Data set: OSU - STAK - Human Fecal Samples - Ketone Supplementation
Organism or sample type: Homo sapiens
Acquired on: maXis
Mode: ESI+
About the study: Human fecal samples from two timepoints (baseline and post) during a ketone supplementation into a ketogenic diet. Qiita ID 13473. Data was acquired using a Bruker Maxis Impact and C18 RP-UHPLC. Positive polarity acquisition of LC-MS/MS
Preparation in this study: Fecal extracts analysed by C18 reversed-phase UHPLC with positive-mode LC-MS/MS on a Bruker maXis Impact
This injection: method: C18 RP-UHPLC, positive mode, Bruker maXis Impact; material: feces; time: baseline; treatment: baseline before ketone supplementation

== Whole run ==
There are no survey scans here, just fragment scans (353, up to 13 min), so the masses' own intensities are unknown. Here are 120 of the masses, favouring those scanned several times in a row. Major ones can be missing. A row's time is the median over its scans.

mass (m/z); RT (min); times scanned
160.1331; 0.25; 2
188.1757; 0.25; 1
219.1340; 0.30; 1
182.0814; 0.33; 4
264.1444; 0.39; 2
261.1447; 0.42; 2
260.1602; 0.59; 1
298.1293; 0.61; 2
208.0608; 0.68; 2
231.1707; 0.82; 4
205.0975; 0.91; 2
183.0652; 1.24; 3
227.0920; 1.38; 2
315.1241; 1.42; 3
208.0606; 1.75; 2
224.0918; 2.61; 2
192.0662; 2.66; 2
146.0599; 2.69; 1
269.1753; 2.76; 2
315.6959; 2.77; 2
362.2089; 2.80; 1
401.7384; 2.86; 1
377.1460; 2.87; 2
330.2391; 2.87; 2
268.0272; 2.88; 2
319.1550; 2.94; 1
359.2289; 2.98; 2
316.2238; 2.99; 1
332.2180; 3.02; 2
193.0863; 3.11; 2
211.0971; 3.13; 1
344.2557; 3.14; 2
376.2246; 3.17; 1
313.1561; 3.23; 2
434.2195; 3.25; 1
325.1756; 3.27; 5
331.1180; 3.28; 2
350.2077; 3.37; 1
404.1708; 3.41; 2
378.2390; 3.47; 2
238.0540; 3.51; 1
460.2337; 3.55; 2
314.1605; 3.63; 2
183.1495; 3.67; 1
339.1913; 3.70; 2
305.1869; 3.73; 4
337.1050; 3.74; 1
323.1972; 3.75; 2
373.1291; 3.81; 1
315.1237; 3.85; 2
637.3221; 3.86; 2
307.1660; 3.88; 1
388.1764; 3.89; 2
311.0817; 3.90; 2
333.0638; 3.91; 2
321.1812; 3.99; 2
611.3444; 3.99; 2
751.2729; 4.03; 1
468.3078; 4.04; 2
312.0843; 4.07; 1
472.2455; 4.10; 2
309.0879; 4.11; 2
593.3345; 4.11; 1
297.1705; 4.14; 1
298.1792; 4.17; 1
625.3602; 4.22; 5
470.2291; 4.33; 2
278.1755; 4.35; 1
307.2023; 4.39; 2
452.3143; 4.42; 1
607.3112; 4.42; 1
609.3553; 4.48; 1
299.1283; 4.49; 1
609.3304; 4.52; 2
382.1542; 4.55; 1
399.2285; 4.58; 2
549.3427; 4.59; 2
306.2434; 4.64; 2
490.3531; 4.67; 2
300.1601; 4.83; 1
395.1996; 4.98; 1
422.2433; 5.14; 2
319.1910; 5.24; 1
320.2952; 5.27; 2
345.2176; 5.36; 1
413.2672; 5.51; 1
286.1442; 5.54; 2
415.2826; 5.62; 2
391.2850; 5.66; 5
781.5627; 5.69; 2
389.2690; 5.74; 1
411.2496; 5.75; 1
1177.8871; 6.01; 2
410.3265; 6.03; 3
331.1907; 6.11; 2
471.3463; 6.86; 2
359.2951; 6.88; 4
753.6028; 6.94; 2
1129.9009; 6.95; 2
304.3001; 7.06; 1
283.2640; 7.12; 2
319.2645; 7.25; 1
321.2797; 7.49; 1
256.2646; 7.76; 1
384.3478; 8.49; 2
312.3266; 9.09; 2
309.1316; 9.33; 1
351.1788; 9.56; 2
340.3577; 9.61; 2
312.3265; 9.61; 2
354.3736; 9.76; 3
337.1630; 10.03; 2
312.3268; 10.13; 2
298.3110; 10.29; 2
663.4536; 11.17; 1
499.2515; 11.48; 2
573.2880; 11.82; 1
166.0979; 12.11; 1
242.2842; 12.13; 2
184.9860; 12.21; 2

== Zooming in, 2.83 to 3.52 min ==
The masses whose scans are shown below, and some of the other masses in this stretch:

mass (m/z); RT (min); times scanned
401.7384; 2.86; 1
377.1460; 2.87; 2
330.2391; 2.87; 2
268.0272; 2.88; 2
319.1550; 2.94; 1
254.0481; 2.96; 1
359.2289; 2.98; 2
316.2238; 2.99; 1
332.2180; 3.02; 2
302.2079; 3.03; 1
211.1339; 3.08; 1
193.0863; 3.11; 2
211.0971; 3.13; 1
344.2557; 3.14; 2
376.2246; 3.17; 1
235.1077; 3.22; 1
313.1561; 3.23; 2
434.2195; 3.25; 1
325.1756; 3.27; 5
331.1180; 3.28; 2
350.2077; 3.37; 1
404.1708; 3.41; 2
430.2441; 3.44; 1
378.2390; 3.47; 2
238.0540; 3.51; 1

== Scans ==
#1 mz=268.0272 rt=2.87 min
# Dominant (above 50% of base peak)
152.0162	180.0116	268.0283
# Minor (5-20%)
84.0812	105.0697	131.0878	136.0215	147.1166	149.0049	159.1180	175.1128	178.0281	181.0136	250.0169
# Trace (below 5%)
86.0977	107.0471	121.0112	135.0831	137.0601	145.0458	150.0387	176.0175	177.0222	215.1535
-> Losses from the precursor: H2O to 250.0169. Formula candidates: C11H10NO5S+ 0.53. Under C11H10NO5S+: assigned product ions: 250.0169 C11H8NO4S+, 180.0116 C8H6NO2S+, 152.0162 C7H6NOS+, 149.0049 C8H5OS+, 137.0601 C8H9O2+, 136.0215 C7H6NS+, 121.0112 C7H5S+, 105.0697 C8H9+.

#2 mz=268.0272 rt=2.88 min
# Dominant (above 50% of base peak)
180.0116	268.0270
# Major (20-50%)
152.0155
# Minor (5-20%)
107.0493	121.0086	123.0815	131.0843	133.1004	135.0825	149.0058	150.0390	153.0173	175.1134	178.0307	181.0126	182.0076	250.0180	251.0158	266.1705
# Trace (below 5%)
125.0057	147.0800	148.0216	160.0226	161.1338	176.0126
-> Small ions: 107.0493 C7H7O+. Formula candidates: C11H10NO5S+ 0.32.

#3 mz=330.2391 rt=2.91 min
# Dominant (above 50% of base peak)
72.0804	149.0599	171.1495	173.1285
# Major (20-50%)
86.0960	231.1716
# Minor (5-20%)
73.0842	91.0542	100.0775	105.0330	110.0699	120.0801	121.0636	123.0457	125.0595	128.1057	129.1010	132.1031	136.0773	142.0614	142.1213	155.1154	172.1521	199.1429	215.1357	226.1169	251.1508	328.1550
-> C16H32N3O4+; most likely C16H31N3O4 as [M+H]+. No structure assigned. This scan alone may not settle the call. Estimated probability 0.89.
Assigned peaks:
- 72.0804: C4H10N+
- 86.0960: C5H12N+
- 91.0542: C7H7+
- 105.0330: C7H5O+
- 120.0801: C8H10N+
- 125.0595: C7H9O2+
- 142.0614: C5H8N3O2+
- 149.0599: C9H9O2+
- 171.1495: C9H19N2O+
- 173.1285: C8H17N2O2+
- 199.1429: C10H19N2O2+
- 231.1716: C14H21N3+•
Ranked candidates for C16H31N3O4 [M+H]+:
- Val-Val-Ile, CCC(C)C(NC(=O)C(NC(=O)C(N)C(C)C)C(C)C)C(=O)O: 0.06
- Val-Val-Leu, CC(C)CC(NC(=O)C(NC(=O)C(N)C(C)C)C(C)C)C(=O)O: 0.04
- something else: 0.90

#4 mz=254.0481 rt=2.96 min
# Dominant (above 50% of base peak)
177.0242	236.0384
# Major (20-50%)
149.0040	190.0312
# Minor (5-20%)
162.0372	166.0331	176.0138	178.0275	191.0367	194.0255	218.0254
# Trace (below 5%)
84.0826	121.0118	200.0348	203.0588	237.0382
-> Losses from the precursor: C2H4O2 to 194.0255, CH2O2 + H2O to 190.0312.

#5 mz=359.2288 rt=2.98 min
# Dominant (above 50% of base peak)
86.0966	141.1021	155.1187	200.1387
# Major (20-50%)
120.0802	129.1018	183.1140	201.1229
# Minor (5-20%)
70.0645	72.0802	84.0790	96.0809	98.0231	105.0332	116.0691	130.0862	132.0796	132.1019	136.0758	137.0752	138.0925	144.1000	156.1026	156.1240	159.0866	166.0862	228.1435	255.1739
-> Tentatively Asn-Ile-Leu, CCC(C)C(NC(=O)C(N)CC(N)=O)C(=O)NC(CC(C)C)C(=O)O or a related isomer (C16H30N4O5, [M+H]+). Estimated probability 0.52. Class: Polypeptides.
Assigned peaks:
- 70.0645: C4H8N+
- 72.0802: C4H10N+
- 86.0966: C5H12N+
- 96.0809: C6H10N+
- 98.0231: C4H4NO2+
- 105.0332: C7H5O+
- 120.0802: C8H10N+
- 129.1018: C6H13N2O+
- 130.0862: C6H12NO2+
- 132.0796: C9H10N+
- 132.1019: C6H14NO2+
- 136.0758: C8H10NO+
- 141.1021: C7H13N2O+
- 156.1026: C8H14NO2+
- 159.0866: C5H11N4O2+
- 166.0862: C9H12NO2+
- 200.1387: C9H18N3O2+
- 201.1229: C9H17N2O3+

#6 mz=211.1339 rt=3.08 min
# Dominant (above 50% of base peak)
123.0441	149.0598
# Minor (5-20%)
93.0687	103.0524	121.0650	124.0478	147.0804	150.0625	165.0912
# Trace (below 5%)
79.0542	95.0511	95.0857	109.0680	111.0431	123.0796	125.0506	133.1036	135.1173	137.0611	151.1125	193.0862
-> C12H19O3+; most likely C12H18O3 as [M+H]+. No structure assigned. Estimated probability 0.89.
Assigned peaks:
- 93.0687: C7H9+
- 111.0431: C6H7O2+
- 121.0650: C8H9O+ loss of C4H10O2
- 123.0441: C7H7O2+ loss of C5H12O
- 147.0804: C10H11O+
- 149.0598: C9H9O2+
- 165.0912: C10H13O2+ loss of C2H6O

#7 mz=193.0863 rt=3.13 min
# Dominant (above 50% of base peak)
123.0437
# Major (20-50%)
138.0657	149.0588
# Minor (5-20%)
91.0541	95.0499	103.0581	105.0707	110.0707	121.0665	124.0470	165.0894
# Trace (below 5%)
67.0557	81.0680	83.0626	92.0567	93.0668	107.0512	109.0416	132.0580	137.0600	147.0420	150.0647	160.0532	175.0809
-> Ion formula C11H13O3+; adduct and structure open. This ion alone may not settle the call. Estimated probability 0.98.
Assigned peaks:
- 91.0541: C7H7+
- 95.0499: C6H7O+ loss of C5H6O2
- 105.0707: C8H9+ loss of C3H4O3
- 123.0437: C7H7O2+ loss of C4H6O
- 149.0588: C9H9O2+ loss of C2H4O

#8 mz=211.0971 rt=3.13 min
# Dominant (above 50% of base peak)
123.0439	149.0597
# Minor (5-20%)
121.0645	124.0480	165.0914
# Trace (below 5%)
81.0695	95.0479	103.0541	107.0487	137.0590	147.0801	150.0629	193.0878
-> [M+H]+ of C11H14O4; best candidate, uncertain: O=C(O)CCCCc1cc(O)cc(O)c1. Estimated probability 0.59.
Assigned peaks:
- 121.0645: C8H9O+ loss of C3H6O3
- 123.0439: C7H7O2+ loss of C4H8O2
- 149.0597: C9H9O2+ loss of C2H6O2
- 165.0914: C10H13O2+ loss of CH2O2
Ranked candidates for C11H14O4 [M+H]+:
- O=C(O)CCCCc1cc(O)cc(O)c1: 0.59
- 5-34DiHydroxyPhenylValeric acid, O=C(O)CCCCc1ccc(O)c(O)c1: 0.06
- something else: 0.35

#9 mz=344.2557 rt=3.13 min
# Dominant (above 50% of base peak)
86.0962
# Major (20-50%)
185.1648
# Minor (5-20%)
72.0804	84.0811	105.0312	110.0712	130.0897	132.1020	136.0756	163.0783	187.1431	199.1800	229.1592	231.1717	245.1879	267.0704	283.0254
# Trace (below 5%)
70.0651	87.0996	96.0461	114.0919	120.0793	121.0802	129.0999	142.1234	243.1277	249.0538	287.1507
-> C17H34N3O4+; most likely C17H33N3O4 as [M+H]+. No structure assigned. This scan alone may not settle the call. Estimated probability 0.72.
Assigned peaks:
- 72.0804: C4H10N+
- 84.0811: C5H10N+
- 86.0962: C5H12N+
- 110.0712: C5H8N3+
- 132.1020: C6H14NO2+
- 136.0756: C8H10NO+
- 185.1648: C10H21N2O+
- 187.1431: C9H19N2O2+
- 199.1800: C11H23N2O+
- 229.1592: C16H21O+
Ranked candidates for C17H33N3O4 [M+H]+:
- Leu-Val-Ile, CCC(C)C(NC(=O)C(NC(=O)C(N)CC(C)C)C(C)C)C(=O)O: 0.14
- Ile-Val-Leu, CCC(C)C(N)C(=O)NC(C(=O)NC(CC(C)C)C(=O)O)C(C)C: 0.10
- Val-Ile-Leu, CCC(C)C(NC(=O)C(N)C(C)C)C(=O)NC(CC(C)C)C(=O)O: 0.08
- something else: 0.68

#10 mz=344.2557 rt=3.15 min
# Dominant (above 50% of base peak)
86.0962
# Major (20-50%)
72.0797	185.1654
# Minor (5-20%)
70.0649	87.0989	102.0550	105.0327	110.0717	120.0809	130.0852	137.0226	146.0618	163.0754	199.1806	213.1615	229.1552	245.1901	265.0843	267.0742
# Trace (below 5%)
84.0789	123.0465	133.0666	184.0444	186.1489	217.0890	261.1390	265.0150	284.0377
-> C17H34N3O4+; most likely C17H33N3O4 as [M+H]+. No structure assigned. Estimated probability 0.94. Class: Polypeptides.
Assigned peaks:
- 70.0649: C4H8N+
- 72.0797: C4H10N+
- 86.0962: C5H12N+
- 102.0550: C4H8NO2+
- 105.0327: C7H5O+
- 110.0717: C5H8N3+
- 120.0809: C8H10N+
- 130.0852: C6H12NO2+
- 137.0226: C7H5O3+
- 163.0754: C10H11O2+
- 185.1654: C10H21N2O+
- 199.1806: C11H23N2O+
- 229.1552: C11H21N2O3+

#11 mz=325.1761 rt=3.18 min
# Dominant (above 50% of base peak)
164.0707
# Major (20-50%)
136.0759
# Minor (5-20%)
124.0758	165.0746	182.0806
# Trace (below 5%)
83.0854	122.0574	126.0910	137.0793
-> Ion formula probably C16H25N2O5+. This spectrum alone may not be enough to confirm it. Estimated probability 0.72.
Assigned peaks:
- 124.0758: C7H10NO+
- 126.0910: C7H12NO+
- 136.0759: C8H10NO+
- 164.0707: C9H10NO2+
- 182.0806: C9H12NO3+

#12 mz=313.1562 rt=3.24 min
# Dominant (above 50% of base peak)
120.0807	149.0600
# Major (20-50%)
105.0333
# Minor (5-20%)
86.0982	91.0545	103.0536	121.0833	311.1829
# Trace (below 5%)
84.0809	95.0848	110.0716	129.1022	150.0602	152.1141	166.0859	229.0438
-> Tentatively Phe-Phe, NC(Cc1ccccc1)C(=O)NC(Cc1ccccc1)C(=O)O or a related isomer (C18H20N2O3, [M+H]+). Estimated probability 0.63. Class: Carboxylic acids and derivatives.
Assigned peaks:
- 84.0809: C5H10N+
- 91.0545: C7H7+
- 103.0536: C8H7+
- 105.0333: C7H5O+
- 120.0807: C8H10N+
- 129.1022: C6H13N2O+
- 149.0600: C9H9O2+
- 166.0859: C9H12NO2+

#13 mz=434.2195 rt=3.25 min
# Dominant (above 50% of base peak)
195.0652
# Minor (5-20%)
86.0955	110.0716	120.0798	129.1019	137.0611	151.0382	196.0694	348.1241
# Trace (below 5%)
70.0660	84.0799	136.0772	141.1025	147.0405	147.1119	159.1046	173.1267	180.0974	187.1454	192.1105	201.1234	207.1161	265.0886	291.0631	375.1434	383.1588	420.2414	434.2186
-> Small ions: 129.1019 C6H13N2O+, 120.0798 C8H10N+.

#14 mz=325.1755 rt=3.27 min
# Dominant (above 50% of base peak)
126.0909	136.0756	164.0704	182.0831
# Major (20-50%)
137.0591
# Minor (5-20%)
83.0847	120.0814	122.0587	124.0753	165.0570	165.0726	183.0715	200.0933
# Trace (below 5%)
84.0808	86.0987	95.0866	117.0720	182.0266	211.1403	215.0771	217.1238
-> Ion formula probably C16H25N2O5+. Estimated probability 0.58.
Assigned peaks:
- 83.0847: C6H11+
- 84.0808: C5H10N+
- 120.0814: C8H10N+
- 124.0753: C7H10NO+
- 126.0909: C7H12NO+
- 136.0756: C8H10NO+
- 137.0591: C8H9O2+
- 164.0704: C9H10NO2+
- 165.0570: C12H7N+•

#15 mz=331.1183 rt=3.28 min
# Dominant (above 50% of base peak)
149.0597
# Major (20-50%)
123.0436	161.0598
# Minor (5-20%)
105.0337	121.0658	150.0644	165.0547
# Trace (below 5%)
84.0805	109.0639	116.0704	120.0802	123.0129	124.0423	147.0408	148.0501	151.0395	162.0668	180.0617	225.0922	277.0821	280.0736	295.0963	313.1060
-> C18H19O6+; most likely C18H18O6 as [M+H]+. No structure assigned. Estimated probability 0.96. Class: Furanoid lignans.
Assigned peaks:
- 105.0337: C7H5O+
- 123.0436: C7H7O2+
- 149.0597: C9H9O2+
- 151.0395: C8H7O3+
- 161.0598: C10H9O2+
- 165.0547: C9H9O3+
Ranked candidates for C18H18O6 [M+H]+:
- 3,4-bis[(3,4-dihydroxyphenyl)methyl]oxolan-2-one, O=C1OCC(Cc2ccc(O)c(O)c2)C1Cc1ccc(O)c(O)c1: 0.13
- O=C1OCC(Cc2cc(O)cc(O)c2)C1Cc1cc(O)cc(O)c1 (in silico): 0.06
- something else: 0.81

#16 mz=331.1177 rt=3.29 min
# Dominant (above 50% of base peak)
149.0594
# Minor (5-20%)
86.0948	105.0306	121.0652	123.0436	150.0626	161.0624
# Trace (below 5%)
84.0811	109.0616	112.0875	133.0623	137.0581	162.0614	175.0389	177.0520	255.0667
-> C18H19O6+; most likely C18H18O6 as [M+H]+. No structure assigned. This scan alone may not settle the call. Estimated probability 0.75.
Assigned peaks:
- 121.0652: C8H9O+
- 123.0436: C7H7O2+
- 149.0594: C9H9O2+

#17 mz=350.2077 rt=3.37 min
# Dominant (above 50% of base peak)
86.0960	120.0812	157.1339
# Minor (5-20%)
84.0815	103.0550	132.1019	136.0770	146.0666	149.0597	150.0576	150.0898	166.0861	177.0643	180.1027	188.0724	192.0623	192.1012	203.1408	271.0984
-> Tentatively Ala-Leu-Phe, CC(C)CC(NC(=O)C(C)N)C(=O)NC(Cc1ccccc1)C(=O)O or a related isomer (C18H27N3O4, [M+H]+). Estimated probability 0.52.
Assigned peaks:
- 84.0815: C5H10N+
- 86.0960: C5H12N+
- 103.0550: C8H7+
- 120.0812: C8H10N+
- 132.1019: C6H14NO2+
- 149.0597: C9H9O2+
- 157.1339: C8H17N2O+
- 166.0861: C9H12NO2+
- 192.1012: C11H14NO2+
Ranked candidates for C18H27N3O4 [M+H]+:
- Ala-Leu-Phe, CC(C)CC(NC(=O)C(C)N)C(=O)NC(Cc1ccccc1)C(=O)O: 0.06
- Ala-Ile-Phe, CCC(C)C(NC(=O)C(C)N)C(=O)NC(Cc1ccccc1)C(=O)O: 0.05
- Ala-Phe-Leu, CC(C)CC(NC(=O)C(Cc1ccccc1)NC(=O)C(C)N)C(=O)O: 0.05
- Leu-Ala-Phe, CC(C)CC(N)C(=O)NC(C)C(=O)NC(Cc1ccccc1)C(=O)O: 0.04
- something else: 0.80

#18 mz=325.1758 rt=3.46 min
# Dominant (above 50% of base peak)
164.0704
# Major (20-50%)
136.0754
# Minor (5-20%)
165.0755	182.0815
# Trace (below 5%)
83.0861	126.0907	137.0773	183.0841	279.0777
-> Ion formula probably C16H25N2O5+. This spectrum alone may not be enough to confirm it. Estimated probability 0.64.
Assigned peaks:
- 126.0907: C7H12NO+
- 136.0754: C8H10NO+
- 164.0704: C9H10NO2+
- 182.0815: C9H12NO3+

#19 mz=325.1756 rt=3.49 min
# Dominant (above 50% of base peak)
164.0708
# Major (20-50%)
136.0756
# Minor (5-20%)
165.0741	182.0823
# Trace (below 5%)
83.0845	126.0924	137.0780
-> Ion formula probably C16H25N2O5+. This spectrum alone may not be enough to confirm it. Estimated probability 0.57.
Assigned peaks:
- 136.0756: C8H10NO+
- 164.0708: C9H10NO2+

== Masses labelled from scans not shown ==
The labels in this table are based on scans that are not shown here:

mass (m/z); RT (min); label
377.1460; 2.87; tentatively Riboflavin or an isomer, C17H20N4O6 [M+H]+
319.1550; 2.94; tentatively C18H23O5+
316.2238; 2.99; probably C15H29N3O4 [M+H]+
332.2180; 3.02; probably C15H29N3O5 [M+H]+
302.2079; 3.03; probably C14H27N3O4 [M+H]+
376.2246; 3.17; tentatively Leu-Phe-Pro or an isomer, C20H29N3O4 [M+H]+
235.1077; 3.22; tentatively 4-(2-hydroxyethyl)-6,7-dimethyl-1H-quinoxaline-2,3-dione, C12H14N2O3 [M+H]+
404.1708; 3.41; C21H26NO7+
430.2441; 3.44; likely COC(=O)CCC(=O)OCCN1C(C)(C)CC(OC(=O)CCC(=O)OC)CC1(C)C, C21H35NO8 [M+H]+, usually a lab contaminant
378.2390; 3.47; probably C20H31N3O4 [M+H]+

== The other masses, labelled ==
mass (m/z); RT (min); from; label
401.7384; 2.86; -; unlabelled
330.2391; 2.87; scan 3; probably C16H31N3O4 [M+H]+
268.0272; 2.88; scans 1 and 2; unlabelled
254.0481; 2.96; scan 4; unlabelled
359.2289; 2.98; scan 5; tentatively Asn-Ile-Leu or an isomer, C16H30N4O5 [M+H]+
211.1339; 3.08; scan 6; probably C12H18O3 [M+H]+
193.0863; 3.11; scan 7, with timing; probably [M+H-H2O]+ of the molecule that gives 211.0971 (tentatively O=C(O)CCCCc1cc(O)cc(O)c1)
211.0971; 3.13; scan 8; tentatively O=C(O)CCCCc1cc(O)cc(O)c1, C11H14O4 [M+H]+
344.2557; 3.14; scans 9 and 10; probably C17H33N3O4 [M+H]+
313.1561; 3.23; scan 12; tentatively Phe-Phe or an isomer, C18H20N2O3 [M+H]+
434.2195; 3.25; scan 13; unlabelled
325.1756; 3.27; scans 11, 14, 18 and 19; tentatively C16H25N2O5+
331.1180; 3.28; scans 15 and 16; probably C18H18O6 [M+H]+
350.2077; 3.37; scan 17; tentatively Ala-Leu-Phe or an isomer, C18H27N3O4 [M+H]+
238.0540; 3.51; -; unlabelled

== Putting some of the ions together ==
- At 3.13 min, 2 masses probably come from one molecule, tentatively O=C(O)CCCCc1cc(O)cc(O)c1 (C11H14O4): 211.0971 [M+H]+ and 193.0863 [M+H-H2O]+.